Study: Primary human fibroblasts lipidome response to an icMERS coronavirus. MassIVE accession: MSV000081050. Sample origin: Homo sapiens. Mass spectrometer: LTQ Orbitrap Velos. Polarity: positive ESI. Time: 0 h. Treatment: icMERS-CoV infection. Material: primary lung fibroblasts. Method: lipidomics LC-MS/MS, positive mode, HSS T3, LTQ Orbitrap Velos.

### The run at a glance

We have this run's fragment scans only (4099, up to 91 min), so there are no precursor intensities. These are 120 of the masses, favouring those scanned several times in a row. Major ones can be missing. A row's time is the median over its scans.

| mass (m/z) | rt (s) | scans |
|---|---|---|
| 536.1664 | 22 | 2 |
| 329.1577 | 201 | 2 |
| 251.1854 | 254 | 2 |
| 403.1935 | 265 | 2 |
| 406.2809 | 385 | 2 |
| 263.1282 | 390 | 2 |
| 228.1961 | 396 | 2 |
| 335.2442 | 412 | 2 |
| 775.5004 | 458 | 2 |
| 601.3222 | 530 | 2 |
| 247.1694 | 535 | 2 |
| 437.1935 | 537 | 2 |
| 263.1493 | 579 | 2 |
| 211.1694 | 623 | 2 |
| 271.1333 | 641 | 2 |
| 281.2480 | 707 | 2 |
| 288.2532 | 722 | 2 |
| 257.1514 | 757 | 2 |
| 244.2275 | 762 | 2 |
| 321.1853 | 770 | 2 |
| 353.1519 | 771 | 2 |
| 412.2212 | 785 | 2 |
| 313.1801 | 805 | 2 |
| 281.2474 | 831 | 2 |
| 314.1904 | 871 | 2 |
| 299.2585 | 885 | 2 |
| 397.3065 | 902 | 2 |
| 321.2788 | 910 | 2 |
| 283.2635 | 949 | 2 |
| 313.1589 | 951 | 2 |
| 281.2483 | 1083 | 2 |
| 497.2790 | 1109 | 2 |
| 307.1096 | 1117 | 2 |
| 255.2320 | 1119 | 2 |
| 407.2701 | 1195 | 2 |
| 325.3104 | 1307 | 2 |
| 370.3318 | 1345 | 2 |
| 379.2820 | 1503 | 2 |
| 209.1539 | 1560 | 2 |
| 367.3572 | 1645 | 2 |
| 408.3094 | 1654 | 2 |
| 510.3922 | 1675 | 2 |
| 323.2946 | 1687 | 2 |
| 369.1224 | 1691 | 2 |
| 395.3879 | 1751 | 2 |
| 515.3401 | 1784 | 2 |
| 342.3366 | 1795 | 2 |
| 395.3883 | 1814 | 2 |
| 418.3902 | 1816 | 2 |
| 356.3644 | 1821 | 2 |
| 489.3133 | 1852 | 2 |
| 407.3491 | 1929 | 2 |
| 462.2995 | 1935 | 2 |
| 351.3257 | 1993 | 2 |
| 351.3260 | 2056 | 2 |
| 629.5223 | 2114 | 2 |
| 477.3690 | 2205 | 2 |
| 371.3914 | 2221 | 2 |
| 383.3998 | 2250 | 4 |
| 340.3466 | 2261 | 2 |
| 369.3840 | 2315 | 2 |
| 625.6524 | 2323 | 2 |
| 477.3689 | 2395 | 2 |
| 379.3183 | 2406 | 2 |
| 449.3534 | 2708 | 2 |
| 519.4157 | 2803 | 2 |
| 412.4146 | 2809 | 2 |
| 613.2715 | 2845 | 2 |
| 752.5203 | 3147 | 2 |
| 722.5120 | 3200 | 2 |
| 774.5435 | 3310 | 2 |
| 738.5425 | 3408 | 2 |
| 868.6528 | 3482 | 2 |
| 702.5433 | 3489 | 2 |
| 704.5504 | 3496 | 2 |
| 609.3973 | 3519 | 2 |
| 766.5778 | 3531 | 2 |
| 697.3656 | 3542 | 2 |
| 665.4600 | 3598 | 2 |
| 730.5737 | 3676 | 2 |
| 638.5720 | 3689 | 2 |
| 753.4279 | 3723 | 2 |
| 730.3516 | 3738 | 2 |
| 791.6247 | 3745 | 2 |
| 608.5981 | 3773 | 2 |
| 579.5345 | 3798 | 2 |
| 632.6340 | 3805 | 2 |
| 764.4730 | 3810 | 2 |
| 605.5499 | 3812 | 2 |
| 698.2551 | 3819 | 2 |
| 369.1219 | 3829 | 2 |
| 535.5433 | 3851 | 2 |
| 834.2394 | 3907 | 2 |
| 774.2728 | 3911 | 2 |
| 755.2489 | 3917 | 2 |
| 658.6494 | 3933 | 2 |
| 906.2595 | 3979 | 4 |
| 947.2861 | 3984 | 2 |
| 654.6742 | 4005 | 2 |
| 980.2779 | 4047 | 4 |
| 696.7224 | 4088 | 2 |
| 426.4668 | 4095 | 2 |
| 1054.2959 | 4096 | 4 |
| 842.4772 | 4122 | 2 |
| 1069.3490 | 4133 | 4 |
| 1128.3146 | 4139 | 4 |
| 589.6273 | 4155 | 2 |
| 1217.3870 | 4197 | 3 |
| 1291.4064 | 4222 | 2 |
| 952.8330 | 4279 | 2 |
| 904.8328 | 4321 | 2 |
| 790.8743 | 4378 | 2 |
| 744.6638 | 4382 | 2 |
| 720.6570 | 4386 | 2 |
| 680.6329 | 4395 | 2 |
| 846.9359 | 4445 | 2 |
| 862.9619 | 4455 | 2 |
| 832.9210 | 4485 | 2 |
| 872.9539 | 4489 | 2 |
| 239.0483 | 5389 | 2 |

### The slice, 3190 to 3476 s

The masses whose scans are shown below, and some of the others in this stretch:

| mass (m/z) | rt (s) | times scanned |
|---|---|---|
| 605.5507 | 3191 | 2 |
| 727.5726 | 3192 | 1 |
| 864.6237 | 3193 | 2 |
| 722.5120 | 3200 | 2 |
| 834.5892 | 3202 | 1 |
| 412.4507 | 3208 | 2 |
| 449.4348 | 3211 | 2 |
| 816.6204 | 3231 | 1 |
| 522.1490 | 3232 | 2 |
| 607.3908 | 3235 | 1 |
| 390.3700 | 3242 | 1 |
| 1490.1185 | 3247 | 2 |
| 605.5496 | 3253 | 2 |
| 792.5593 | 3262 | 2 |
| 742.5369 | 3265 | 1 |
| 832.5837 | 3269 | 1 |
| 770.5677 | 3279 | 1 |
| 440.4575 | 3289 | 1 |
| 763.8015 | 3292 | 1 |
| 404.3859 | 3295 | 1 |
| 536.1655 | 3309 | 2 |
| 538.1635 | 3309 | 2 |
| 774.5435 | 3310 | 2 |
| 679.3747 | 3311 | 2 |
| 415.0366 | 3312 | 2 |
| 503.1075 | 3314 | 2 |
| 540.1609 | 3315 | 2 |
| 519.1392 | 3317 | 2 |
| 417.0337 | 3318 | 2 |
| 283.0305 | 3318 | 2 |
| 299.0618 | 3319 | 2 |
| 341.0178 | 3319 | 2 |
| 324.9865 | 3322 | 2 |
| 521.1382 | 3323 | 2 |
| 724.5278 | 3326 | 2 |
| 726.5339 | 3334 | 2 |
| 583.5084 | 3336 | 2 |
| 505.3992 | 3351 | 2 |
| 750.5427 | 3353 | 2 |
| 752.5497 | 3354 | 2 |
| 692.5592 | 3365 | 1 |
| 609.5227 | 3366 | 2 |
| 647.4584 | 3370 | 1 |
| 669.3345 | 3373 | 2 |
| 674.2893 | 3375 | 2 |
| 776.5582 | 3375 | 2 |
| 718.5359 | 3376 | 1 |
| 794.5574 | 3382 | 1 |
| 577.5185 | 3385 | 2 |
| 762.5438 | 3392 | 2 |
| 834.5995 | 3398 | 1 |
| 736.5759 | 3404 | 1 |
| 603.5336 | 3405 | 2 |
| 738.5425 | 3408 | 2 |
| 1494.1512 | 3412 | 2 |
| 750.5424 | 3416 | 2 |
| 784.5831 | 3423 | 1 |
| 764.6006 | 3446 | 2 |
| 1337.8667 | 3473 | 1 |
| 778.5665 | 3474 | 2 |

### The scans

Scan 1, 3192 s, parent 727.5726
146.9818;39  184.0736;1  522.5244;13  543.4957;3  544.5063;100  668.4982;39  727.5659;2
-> C39H81N2NaO6P+; most likely C39H81N2O6P as [M+Na]+. No structure assigned. Confidence 0.94. Likely class: Sphingolipids.
Fragment ions:
- 146.9818 C2H5NaO4P+
- 522.5244 C34H68NO2+
- 668.4982 C36H72NNaO6P+
- 727.5659 C39H81N2NaO6P+ (precursor)

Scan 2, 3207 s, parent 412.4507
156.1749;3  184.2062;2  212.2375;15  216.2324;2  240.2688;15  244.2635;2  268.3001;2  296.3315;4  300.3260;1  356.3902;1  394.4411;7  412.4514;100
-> C27H58NO+; most likely C27H57NO as [M+H]+. No structure assigned. Confidence 0.88. Likely class: Organonitrogen compounds.
Fragment ions:
- 156.1749 C10H22N+
- 184.2062 C12H26N+
- 212.2375 C14H30N+
- 216.2324 C13H30NO+
- 240.2688 C16H34N+
- 244.2635 C15H34NO+
- 268.3001 C18H38N+
- 296.3315 C20H42N+
- 394.4411 C27H56N+
- 412.4514 C27H58NO+ (precursor)

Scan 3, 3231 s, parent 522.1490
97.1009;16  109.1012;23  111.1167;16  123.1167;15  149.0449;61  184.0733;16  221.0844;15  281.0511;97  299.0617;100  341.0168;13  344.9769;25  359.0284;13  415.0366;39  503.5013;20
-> Small ions: 123.1167 C9H15+, 111.1167 C8H15+, 109.1012 C8H13+, 97.1009 C7H13+. Formula: undetermined. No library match.

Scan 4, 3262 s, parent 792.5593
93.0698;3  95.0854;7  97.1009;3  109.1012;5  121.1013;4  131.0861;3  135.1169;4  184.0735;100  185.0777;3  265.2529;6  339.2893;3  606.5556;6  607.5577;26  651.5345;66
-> Small ions: 109.1012 C8H13+, 95.0854 C7H11+. Formula: undetermined. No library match.

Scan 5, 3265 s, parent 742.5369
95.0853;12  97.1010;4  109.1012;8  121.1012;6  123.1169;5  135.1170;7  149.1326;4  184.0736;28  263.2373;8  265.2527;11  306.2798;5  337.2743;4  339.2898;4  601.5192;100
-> The ion is C41H77NO8P+. Confidence 1.00. Likely class: Glycerophospholipids.
Fragment ions:
- 95.0853 C7H11+
- 97.1010 C7H13+
- 109.1012 C8H13+
- 121.1012 C9H13+
- 123.1169 C9H15+
- 135.1170 C10H15+
- 149.1326 C11H17+
- 184.0736 C5H15NO4P+
- 263.2373 C18H31O+
- 265.2527 C18H33O+
- 306.2798 C20H36NO+
- 339.2898 C21H39O3+
- 601.5192 C39H69O4+

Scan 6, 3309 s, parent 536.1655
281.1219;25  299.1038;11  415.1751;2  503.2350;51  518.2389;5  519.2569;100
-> Reads as siloxane background ion. A better scan would help confirm this. Confidence 0.93.

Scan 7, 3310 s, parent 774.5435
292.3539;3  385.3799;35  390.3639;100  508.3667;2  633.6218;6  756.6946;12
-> The ion is C45H77NO7P+. Confidence 0.98. Likely class: Glycerophospholipids. A better scan would help confirm this.

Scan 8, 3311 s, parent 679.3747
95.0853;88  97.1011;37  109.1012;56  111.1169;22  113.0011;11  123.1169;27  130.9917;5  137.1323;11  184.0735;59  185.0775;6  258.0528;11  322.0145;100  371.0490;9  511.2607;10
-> Small ions: 137.1323 C10H17+, 123.1169 C9H15+, 111.1169 C8H15+, 109.1012 C8H13+, 97.1011 C7H13+, 95.0853 C7H11+. Formula: undetermined. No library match.

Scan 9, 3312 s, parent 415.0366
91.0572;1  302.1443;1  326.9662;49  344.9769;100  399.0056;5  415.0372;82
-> Reads as inorganic or metal-containing ion. Confidence 0.80.

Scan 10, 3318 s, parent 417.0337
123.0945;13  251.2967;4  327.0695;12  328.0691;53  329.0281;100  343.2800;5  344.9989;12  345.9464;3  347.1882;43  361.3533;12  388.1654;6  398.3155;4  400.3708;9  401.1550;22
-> Reads as inorganic or metal-containing ion. A better scan would help confirm this. Confidence 0.78.

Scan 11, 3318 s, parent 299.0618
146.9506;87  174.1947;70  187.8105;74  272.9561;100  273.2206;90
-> Reads as inorganic or metal-containing ion. Confidence 0.65.

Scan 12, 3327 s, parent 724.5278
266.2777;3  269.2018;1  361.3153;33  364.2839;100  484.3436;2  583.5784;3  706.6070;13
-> The ion is C41H75NO7P+. Confidence 0.98. Likely class: Glycerophospholipids. A better scan would help confirm this.
Fragment ions:
- 364.2839 C22H38NO3+

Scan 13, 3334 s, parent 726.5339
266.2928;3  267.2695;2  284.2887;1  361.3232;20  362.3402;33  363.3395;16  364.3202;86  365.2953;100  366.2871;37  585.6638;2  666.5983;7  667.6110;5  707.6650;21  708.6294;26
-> Best ion formula, uncertain: C41H75NO7P+. What was isolated is the M+2 isotope of that ion. Confidence 0.54.

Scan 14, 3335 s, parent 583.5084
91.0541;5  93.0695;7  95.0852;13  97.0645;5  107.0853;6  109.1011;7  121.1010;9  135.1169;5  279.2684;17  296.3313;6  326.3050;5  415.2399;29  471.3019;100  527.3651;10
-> Small ions: 135.1169 C10H15+, 121.1010 C9H13+, 109.1011 C8H13+, 107.0853 C8H11+, 95.0852 C7H11+, 93.0695 C7H9+. Formula: undetermined. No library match.

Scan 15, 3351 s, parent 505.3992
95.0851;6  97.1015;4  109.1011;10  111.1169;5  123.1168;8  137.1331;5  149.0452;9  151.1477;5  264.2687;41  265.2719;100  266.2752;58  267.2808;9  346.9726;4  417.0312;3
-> Small ions: 151.1477 C11H19+, 123.1168 C9H15+, 111.1169 C8H15+, 109.1011 C8H13+, 95.0851 C7H11+. Formula: undetermined. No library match.

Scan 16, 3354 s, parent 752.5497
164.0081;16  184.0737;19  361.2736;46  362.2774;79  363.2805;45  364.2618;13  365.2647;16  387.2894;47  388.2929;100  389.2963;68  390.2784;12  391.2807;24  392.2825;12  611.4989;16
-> The ion is C43H77NO7P+. Confidence 0.91. Likely class: Glycerophospholipids. What was isolated is the M+2 isotope of that ion.

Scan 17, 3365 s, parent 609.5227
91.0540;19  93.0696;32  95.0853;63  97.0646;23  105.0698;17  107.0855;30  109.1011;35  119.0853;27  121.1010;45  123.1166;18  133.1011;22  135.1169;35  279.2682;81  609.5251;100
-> Ranked ion formulas (unconfirmed): C41H69O3+, score 0.77; C36H69N2O5+, score 0.21. Top candidate: [M+H]+ of C41H68O3. If C41H69O3+: assigned ions: 279.2682 C19H35O+, 135.1169 C10H15+, 133.1011 C10H13+, 123.1166 C9H15+, 121.1010 C9H13+, 119.0853 C9H11+, 109.1011 C8H13+, 107.0855 C8H11+, 105.0698 C8H9+, 97.0646 C6H9O+, 95.0853 C7H11+, 93.0696 C7H9+, 91.0540 C7H7+. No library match.

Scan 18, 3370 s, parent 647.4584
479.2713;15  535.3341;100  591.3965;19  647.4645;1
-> Likely Irgafos 168, CC(C)(C)c1ccc(OP(Oc2ccc(C(C)(C)C)cc2C(C)(C)C)Oc2ccc(C(C)(C)C)cc2C(C)(C)C)c(C(C)(C)C)c1 or a close isomer (C42H63O3P, [M+H]+). Confidence 0.72. Likely class: Benzene and substituted derivatives.
Ranked candidates for C42H63O3P [M+H]+:
- Irgafos 168, CC(C)(C)c1ccc(OP(Oc2ccc(C(C)(C)C)cc2C(C)(C)C)Oc2ccc(C(C)(C)C)cc2C(C)(C)C)c(C(C)(C)C)c1 (41%)
- none of these (59%)
Fragment ions:
- 479.2713 C30H40O3P+
- 535.3341 C34H48O3P+
- 591.3965 C38H56O3P+
- 647.4645 C42H64O3P+ (precursor)

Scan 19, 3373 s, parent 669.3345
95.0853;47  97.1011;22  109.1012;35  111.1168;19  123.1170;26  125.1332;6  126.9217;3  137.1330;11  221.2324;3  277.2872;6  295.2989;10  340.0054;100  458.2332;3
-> Small ions: 137.1330 C10H17+, 125.1332 C9H17+, 123.1170 C9H15+, 111.1168 C8H15+, 109.1012 C8H13+, 97.1011 C7H13+, 95.0853 C7H11+. Formula: undetermined. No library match.

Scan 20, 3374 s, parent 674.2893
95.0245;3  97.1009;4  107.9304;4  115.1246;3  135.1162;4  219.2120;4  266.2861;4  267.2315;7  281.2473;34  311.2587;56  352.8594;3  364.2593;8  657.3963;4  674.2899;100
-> Small ions: 135.1162 C10H15+, 97.1009 C7H13+, 95.0245 C4H3N2O+. Formula: undetermined. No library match.

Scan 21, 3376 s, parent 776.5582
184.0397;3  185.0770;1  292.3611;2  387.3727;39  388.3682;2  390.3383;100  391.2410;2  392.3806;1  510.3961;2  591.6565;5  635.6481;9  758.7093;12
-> The ion is C45H79NO7P+. Confidence 0.96. Likely class: Glycerophospholipids. A better scan would help confirm this.
Fragment ions:
- 390.3383 C25H44NO2+

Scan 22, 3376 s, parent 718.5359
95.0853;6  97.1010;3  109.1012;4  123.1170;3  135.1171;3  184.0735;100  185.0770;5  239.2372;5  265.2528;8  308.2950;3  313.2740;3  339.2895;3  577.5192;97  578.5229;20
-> The ion is C39H77NO8P+. Confidence 1.00. Likely class: Glycerophospholipids.
Fragment ions:
- 95.0853 C7H11+
- 109.1012 C8H13+
- 184.0735 C5H15NO4P+
- 239.2372 C16H31O+
- 265.2528 C18H33O+
- 577.5192 C37H69O4+

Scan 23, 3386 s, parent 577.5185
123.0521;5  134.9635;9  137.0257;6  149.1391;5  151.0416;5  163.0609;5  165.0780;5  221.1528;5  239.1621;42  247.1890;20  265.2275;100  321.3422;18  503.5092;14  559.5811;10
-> The ion is C37H69O4+. A better scan would help confirm this. Much of the strong signal is not assigned to this ion.

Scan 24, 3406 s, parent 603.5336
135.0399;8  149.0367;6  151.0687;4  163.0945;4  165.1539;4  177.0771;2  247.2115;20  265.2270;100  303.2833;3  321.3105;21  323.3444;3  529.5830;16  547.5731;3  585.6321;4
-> The ion is C39H71O4+. A better scan would help confirm this. Much of the strong signal is not assigned to this ion.

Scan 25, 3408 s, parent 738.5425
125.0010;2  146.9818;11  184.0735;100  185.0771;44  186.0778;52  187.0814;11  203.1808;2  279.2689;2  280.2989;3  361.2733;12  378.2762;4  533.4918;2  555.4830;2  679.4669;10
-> C42H77NO7P+; most likely C42H76NO7P as [M+H]+. No structure assigned. Confidence 0.88. Likely class: Glycerophospholipids.
Fragment ions:
- 184.0735 C5H15NO4P+
- 361.2733 C23H37O3+
- 679.4669 C39H68O7P+

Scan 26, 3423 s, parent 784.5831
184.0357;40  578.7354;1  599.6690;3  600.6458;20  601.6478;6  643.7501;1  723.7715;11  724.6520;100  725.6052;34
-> Best ion formula, uncertain: C44H83NO8P+. A better scan would help confirm this. Much of the strong signal is not assigned to this ion.

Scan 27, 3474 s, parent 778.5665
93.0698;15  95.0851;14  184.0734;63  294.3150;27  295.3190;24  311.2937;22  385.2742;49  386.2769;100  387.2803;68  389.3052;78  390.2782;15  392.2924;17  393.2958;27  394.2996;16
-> Small ions: 95.0851 C7H11+, 93.0698 C7H9+. Formula: undetermined. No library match.

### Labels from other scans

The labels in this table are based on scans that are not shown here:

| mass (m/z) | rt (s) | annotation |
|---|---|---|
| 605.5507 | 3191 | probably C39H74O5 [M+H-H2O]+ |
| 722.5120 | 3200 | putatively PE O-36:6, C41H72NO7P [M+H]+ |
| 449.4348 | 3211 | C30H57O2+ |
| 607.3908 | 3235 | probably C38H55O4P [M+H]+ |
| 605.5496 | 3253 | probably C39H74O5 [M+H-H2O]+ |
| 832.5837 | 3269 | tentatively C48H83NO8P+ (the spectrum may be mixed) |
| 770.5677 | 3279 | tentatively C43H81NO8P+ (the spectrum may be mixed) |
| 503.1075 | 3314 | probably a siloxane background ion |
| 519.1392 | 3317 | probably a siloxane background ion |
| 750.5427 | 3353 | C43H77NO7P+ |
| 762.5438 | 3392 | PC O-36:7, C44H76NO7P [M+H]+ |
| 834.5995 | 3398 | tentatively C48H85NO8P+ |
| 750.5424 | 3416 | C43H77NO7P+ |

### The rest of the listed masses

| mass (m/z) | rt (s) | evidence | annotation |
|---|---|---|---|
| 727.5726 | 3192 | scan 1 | probably C39H81N2O6P [M+Na]+ |
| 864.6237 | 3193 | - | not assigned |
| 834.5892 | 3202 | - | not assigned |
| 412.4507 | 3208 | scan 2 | probably C27H57NO [M+H]+ |
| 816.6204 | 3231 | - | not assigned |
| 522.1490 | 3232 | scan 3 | not assigned |
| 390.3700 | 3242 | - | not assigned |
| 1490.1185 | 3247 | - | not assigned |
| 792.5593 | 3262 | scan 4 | not assigned |
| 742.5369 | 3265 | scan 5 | C41H77NO8P+ |
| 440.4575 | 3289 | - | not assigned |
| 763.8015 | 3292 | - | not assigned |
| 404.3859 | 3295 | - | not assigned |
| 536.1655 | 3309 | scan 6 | probably a siloxane background ion |
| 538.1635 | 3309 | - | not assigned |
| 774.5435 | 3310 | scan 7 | probably C45H77NO7P+ |
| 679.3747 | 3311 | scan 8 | not assigned |
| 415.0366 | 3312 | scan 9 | probably an inorganic or metal-containing ion |
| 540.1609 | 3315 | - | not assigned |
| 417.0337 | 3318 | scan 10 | probably an inorganic or metal-containing ion |
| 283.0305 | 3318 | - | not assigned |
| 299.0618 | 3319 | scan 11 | probably an inorganic or metal-containing ion |
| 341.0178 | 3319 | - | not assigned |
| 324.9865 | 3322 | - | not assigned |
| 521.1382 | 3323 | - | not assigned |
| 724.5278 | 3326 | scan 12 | probably C41H75NO7P+ |
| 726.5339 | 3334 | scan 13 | perhaps an isotope peak of C41H75NO7P+ |
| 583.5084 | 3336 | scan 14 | not assigned |
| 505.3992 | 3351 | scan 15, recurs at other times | not assigned (perhaps background, or a peak's tail) |
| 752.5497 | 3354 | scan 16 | perhaps an isotope peak of C43H77NO7P+ |
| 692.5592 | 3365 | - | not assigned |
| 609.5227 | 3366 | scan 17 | not assigned |
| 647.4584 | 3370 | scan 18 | likely Irgafos 168 or an isomer, C42H63O3P [M+H]+, usually a lab contaminant |
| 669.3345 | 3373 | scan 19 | not assigned |
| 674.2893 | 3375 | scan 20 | not assigned |
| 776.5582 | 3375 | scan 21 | probably C45H79NO7P+ |
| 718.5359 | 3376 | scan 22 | C39H77NO8P+ |
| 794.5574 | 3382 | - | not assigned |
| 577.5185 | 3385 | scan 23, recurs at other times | probably C37H69O4+ (the spectrum may be mixed) (perhaps background, or a peak's tail) |
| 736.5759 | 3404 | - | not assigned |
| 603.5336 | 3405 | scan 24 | probably C39H71O4+ (the spectrum may be mixed) |
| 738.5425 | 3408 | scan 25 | probably C42H76NO7P [M+H]+ |
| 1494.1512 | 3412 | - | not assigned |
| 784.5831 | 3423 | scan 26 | tentatively C44H83NO8P+ (the spectrum may be mixed) |
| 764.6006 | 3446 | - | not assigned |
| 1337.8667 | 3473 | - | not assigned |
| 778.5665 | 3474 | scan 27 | not assigned |